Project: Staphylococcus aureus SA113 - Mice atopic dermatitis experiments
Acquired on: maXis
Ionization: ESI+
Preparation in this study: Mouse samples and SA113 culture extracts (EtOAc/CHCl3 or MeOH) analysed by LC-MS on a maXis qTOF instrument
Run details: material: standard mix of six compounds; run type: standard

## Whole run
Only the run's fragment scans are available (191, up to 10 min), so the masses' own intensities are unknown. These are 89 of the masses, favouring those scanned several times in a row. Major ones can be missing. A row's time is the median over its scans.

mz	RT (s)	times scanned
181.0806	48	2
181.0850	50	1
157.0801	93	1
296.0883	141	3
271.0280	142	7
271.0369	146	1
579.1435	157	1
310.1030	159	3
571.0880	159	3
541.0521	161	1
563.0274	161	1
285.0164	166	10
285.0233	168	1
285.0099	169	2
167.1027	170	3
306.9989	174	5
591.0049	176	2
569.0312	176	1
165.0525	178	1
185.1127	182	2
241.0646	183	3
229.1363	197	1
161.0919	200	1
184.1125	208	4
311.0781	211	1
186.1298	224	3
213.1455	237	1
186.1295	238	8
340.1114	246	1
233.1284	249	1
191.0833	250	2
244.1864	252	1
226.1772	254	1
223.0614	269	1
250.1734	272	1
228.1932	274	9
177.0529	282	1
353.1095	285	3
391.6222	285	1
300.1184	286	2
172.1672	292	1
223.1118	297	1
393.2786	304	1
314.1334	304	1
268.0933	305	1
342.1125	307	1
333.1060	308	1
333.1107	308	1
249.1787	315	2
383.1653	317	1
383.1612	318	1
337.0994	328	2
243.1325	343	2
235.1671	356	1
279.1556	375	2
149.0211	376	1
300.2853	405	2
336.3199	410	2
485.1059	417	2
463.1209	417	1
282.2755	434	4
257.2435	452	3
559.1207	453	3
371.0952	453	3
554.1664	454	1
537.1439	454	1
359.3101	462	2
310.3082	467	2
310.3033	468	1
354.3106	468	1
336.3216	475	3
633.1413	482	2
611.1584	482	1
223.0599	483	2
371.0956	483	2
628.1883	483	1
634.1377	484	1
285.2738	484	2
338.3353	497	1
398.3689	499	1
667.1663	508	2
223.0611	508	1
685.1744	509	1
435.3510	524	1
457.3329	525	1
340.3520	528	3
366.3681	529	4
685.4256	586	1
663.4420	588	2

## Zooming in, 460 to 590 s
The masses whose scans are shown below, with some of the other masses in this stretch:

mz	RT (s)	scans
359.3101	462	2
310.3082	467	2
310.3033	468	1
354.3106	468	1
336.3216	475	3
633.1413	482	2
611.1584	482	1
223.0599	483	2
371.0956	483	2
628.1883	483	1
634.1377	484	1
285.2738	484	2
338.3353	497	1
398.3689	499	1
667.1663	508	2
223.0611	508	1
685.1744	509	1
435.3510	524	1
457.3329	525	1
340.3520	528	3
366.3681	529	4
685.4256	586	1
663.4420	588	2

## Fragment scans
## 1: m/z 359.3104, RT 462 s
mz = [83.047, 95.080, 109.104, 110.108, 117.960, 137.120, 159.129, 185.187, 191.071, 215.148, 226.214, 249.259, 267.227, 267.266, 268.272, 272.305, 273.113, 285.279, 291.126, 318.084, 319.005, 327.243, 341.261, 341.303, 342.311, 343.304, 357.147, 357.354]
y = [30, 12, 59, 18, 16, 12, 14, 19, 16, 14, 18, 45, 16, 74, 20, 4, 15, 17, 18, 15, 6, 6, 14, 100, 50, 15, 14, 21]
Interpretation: Best ion formula, uncertain: C21H43O4+.

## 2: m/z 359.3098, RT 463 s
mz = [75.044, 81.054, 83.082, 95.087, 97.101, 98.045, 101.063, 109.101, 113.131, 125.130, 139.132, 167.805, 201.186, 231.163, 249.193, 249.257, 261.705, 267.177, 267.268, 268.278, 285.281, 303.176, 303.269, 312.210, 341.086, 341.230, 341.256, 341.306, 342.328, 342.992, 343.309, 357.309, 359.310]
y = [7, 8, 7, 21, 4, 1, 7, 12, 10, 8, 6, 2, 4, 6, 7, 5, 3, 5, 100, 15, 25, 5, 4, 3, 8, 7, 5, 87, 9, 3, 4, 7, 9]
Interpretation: Best ion formula, uncertain: C21H43O4+. Estimated probability 0.61.
Assigned peaks:
75.044 C3H7O2+
95.087 C7H11+
97.101 C7H13+
109.101 C8H13+
249.257 C18H33+
267.268 C18H35O+ (loss of C3H8O3)
285.281 C18H37O2+ (loss of C3H6O2)
341.306 C21H41O3+ (loss of H2O)

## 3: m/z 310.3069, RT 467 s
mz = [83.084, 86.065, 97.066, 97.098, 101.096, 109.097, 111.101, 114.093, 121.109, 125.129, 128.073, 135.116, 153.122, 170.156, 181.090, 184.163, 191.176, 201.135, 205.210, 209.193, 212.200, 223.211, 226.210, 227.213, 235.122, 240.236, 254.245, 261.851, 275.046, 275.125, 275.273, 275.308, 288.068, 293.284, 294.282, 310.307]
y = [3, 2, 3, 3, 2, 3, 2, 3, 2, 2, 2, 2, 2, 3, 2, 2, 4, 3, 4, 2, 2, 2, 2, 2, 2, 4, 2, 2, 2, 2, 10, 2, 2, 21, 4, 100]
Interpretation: Precursor loses NH3 to 293.284, H2O + NH3 to 275.273, C4H8 to 254.245. Formula candidates: C20H40NO+ 0.76. The first would be C20H39NO as [M+H]+. Assuming C20H40NO+: peaks explained: 294.282 C19H36NO+, 293.284 C20H37O+, 275.273 C20H35+, 212.200 C13H26NO+, 135.116 C10H15+, 114.093 C6H12NO+, 101.096 C6H13O+, 97.066 C6H9O+, 83.084 C6H11+.

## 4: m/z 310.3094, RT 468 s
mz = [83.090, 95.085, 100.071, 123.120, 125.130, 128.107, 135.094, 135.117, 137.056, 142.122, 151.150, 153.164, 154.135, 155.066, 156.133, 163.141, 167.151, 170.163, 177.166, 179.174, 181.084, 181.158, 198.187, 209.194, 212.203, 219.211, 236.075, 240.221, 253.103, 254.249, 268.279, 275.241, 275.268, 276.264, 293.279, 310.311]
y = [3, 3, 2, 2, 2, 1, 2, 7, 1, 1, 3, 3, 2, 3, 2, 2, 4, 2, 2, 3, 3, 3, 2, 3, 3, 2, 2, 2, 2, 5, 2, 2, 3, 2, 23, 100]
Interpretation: Best ion formula, uncertain: C20H40NO+. This scan alone may not settle the call.

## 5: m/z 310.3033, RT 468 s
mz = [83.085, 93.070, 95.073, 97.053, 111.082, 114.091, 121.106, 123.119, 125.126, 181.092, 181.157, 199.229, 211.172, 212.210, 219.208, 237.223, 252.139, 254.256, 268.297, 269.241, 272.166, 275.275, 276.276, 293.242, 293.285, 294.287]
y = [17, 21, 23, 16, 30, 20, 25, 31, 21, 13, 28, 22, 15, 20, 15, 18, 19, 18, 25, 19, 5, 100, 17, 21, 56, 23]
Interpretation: Precursor loses C2H2O to 268.297. By mass alone: 83.085 C6H11+.

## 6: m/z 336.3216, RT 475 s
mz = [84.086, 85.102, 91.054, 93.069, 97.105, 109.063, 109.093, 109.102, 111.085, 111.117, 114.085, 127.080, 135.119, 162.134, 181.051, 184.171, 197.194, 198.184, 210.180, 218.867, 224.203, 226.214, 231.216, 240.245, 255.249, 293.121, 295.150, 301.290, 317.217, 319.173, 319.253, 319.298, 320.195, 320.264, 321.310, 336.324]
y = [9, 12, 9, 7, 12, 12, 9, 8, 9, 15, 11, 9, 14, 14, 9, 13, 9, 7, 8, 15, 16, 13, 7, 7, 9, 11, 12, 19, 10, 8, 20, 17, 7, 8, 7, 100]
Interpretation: Precursor loses NH3 to 319.298. By mass alone: 111.117 C8H15+, 109.102 C8H13+, 85.102 C6H13+.

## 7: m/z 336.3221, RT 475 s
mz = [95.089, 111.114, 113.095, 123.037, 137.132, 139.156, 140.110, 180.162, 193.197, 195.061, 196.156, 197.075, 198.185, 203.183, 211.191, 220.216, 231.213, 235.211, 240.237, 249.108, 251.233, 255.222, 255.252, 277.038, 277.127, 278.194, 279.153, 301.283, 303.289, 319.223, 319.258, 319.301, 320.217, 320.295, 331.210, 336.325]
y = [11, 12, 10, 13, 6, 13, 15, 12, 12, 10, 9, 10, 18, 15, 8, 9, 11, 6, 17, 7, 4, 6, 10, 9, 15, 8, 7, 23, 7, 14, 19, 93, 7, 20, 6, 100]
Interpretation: Best ion formula, uncertain: C22H42NO+. The call may need more than this one scan.

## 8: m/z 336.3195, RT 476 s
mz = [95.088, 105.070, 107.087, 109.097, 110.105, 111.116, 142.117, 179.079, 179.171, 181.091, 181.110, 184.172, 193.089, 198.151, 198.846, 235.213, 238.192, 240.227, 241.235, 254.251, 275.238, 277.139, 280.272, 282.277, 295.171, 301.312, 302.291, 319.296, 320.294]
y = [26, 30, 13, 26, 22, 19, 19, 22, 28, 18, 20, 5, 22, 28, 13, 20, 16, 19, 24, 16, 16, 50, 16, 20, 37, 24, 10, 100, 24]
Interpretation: Precursor loses NH3 to 319.296. By mass alone: 111.116 C8H15+, 107.087 C8H11+.

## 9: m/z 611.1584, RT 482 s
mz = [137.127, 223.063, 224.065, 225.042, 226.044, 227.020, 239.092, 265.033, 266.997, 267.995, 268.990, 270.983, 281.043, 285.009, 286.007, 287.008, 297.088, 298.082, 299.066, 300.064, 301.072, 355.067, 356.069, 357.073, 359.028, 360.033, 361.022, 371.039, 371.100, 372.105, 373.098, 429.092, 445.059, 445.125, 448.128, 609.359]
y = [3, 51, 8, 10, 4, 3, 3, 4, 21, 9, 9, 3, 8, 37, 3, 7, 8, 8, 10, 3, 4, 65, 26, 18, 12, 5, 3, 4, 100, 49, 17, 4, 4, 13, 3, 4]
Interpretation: Best ion formula, uncertain: C27H31O16+. Another ion of the same compound would help confirm this. Estimated probability 0.83.
Assigned peaks:
223.063 C11H11O5+
266.997 C7H7O11+
281.043 C16H9O5+
285.009 C7H9O12+
301.072 C16H13O6+
355.067 C15H15O10+
359.028 C13H11O12+
371.100 C16H19O10+
373.098 C12H21O13+
445.125 C26H21O7+

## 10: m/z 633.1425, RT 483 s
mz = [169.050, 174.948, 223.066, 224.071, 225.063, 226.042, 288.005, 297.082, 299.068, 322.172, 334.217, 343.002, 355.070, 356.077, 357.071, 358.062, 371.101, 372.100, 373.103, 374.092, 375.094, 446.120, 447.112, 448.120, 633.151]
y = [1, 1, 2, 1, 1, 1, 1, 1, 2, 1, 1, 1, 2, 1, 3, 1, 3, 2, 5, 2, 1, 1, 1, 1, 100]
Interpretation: Best ion formula, uncertain: C27H30NaO16+. This scan alone may not settle the call. Estimated probability 0.83.
Assigned peaks:
169.050 C8H9O4+
225.063 C7H13O8+
357.071 C20H14NaO5+
371.101 C16H19O10+
373.103 C21H18NaO5+
633.151 precursor

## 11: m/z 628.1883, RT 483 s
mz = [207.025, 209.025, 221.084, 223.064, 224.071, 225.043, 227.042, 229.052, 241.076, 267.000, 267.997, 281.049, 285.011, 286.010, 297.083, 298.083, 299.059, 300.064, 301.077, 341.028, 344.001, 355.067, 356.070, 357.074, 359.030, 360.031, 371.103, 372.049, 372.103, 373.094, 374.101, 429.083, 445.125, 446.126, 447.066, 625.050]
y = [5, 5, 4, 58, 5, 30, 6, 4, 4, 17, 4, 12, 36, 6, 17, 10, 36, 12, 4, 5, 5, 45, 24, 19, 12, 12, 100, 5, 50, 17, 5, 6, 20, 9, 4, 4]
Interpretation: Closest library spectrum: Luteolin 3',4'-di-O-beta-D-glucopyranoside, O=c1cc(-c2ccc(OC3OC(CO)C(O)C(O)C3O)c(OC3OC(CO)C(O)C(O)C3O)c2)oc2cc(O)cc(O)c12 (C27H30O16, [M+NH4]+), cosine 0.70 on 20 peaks; too weak to name it.

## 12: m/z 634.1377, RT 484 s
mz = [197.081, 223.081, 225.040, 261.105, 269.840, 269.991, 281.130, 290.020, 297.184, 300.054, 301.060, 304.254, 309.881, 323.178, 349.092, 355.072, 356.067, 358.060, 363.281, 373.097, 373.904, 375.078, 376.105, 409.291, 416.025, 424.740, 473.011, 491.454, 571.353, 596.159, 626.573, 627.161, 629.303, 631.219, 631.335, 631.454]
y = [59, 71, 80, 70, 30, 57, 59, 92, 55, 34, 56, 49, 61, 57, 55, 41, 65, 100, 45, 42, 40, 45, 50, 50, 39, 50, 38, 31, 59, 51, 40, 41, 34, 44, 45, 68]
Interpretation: Best ion formula, uncertain: C27H30NaO16+. The selected precursor is its M+1 isotope peak.

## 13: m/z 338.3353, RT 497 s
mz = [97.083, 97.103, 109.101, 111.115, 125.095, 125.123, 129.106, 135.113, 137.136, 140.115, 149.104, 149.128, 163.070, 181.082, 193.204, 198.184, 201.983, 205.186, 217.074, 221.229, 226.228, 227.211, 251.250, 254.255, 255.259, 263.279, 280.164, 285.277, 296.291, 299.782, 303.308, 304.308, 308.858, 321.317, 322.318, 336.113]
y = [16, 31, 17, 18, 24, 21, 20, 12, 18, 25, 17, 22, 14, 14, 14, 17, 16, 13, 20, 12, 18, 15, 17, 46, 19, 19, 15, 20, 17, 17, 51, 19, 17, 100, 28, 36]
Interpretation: Precursor loses C3H6 to 296.291.

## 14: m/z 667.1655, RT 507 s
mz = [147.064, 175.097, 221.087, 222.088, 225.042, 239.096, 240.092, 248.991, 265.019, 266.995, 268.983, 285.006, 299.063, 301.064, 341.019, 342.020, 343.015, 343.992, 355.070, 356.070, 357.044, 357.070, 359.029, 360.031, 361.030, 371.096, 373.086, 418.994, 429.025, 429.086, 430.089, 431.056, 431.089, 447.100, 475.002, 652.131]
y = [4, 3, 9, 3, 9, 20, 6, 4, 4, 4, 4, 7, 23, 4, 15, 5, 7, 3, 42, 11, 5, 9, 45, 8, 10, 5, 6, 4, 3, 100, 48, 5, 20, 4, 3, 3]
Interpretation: Likely siloxane background ion. Estimated probability 0.95.

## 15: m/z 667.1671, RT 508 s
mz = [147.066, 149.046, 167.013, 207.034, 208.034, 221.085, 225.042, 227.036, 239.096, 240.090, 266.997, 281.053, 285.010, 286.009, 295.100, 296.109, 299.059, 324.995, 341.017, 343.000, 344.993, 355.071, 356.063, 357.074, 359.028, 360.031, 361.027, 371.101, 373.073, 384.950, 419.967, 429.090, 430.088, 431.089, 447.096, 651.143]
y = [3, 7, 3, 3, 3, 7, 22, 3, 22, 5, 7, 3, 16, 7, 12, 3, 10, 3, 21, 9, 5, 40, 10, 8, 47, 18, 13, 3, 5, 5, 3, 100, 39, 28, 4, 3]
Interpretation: Likely siloxane background ion. Estimated probability 0.95.

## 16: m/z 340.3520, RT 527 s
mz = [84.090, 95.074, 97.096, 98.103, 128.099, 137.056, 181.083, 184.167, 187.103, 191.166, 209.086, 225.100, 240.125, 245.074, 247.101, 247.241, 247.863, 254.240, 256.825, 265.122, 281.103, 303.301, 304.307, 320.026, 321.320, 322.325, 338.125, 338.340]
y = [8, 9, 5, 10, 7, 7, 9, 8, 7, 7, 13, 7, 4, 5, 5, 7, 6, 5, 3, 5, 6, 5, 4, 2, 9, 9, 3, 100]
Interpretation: Formula candidates: C22H46NO+ 0.09.

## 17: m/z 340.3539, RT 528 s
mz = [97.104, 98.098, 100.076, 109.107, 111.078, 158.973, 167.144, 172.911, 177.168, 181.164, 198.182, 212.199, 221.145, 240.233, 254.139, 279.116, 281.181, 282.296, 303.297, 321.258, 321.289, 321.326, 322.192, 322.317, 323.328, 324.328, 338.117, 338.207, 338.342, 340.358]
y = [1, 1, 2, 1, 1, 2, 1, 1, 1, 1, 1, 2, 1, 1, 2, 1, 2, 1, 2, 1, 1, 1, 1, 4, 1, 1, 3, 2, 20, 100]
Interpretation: By mass alone: 98.098 C6H12N+. Formula candidates: C22H46NO+ 0.17.

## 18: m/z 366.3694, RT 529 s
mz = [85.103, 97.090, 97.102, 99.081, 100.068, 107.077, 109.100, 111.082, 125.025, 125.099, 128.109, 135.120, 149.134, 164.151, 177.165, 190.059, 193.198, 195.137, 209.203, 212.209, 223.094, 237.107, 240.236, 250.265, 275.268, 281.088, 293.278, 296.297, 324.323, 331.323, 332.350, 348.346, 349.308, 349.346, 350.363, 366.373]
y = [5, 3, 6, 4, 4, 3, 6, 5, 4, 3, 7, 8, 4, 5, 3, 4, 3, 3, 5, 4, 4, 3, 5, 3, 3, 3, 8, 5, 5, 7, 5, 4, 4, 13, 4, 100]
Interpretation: Best ion formula, uncertain: C24H48NO+. This scan alone may not settle the call.

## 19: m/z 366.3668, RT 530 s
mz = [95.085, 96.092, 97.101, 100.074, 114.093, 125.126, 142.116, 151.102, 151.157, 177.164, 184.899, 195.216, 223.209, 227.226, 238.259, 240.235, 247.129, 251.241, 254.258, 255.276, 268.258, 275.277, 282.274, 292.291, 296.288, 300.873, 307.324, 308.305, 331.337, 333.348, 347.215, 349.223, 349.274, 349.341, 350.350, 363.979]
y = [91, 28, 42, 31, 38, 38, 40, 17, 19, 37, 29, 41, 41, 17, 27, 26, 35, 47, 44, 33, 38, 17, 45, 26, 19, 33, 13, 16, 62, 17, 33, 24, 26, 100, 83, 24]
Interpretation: Best ion formula, uncertain: C24H48NO+. This scan alone may not settle the call.

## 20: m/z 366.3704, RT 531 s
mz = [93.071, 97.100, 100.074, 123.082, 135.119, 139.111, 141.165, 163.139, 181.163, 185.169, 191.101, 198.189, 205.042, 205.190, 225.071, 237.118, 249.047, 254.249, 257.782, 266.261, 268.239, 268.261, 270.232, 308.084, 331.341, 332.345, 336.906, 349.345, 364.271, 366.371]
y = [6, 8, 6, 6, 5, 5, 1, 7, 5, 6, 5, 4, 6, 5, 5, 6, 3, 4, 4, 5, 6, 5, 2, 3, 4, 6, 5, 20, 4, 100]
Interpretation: A weak lead: FA 24:1 amide, C24H47NO, [M+H]+.

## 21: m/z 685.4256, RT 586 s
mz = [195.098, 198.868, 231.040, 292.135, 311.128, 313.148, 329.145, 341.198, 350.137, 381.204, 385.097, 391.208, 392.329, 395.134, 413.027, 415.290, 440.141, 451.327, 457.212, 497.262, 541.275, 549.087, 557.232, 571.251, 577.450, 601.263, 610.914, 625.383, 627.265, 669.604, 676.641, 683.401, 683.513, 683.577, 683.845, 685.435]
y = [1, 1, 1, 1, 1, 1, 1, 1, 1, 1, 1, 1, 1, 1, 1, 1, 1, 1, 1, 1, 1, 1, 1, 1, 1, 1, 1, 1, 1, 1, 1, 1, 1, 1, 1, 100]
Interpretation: Best ion formula, uncertain: C42H63NaO4P+. Another ion of the same compound would help confirm this.

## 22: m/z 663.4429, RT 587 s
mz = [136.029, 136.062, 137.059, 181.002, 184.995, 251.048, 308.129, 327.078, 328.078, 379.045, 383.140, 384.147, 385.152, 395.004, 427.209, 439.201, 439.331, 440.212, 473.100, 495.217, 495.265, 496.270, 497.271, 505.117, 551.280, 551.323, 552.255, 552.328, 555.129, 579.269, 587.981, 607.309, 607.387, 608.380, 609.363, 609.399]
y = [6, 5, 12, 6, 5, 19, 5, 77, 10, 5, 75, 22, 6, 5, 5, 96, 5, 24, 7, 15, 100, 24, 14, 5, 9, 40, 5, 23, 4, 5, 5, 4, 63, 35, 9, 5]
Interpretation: Tentatively Tris(2,4-di-tert-butylphenyl)phosphate, CC(C)(C)c1ccc(OP(=O)(Oc2ccc(C(C)(C)C)cc2C(C)(C)C)Oc2ccc(C(C)(C)C)cc2C(C)(C)C)c(C(C)(C)C)c1 (C42H63O4P, [M+H]+). This scan alone may not settle the call. Estimated probability 0.67.
Assigned peaks:
383.140 C22H24O4P+
439.201 C26H32O4P+
439.331 C26H48O3P+
495.265 C30H40O4P+
607.387 C38H56O4P+ (loss of C4H8)
Structure candidates for C42H63O4P [M+H]+, most likely first:
67% Tris(2,4-di-tert-butylphenyl)phosphate, CC(C)(C)c1ccc(OP(=O)(Oc2ccc(C(C)(C)C)cc2C(C)(C)C)Oc2ccc(C(C)(C)C)cc2C(C)(C)C)c(C(C)(C)C)c1
33% something else

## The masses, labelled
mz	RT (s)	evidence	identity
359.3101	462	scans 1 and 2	tentatively C21H43O4+
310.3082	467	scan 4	tentatively C20H40NO+
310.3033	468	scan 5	unlabelled
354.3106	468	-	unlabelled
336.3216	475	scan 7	tentatively C22H42NO+
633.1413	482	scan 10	tentatively C27H30NaO16+
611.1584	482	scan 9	tentatively C27H31O16+
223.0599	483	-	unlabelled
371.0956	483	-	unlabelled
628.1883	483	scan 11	unlabelled
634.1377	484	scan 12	perhaps an isotope peak of C27H30NaO16+
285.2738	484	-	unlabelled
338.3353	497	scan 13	unlabelled
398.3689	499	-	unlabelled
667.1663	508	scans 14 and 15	probably a siloxane background ion
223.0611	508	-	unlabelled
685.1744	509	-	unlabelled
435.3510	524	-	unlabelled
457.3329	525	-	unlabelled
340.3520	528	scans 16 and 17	unlabelled
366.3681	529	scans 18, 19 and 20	tentatively FA 24:1 amide, C24H47NO [M+H]+, usually a lab contaminant
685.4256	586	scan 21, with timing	probably [M+Na]+ of the molecule that gives 663.4420 (tentatively Tris(2,4-di-tert-butylphenyl)phosphate), usually a lab contaminant
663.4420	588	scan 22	tentatively Tris(2,4-di-tert-butylphenyl)phosphate, C42H63O4P [M+H]+, usually a lab contaminant

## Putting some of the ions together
- At 588 s, 2 masses probably come from one molecule, tentatively Tris(2,4-di-tert-butylphenyl)phosphate (C42H63O4P), usually a lab contaminant: 663.4420 [M+H]+ and 685.4256 [M+Na]+.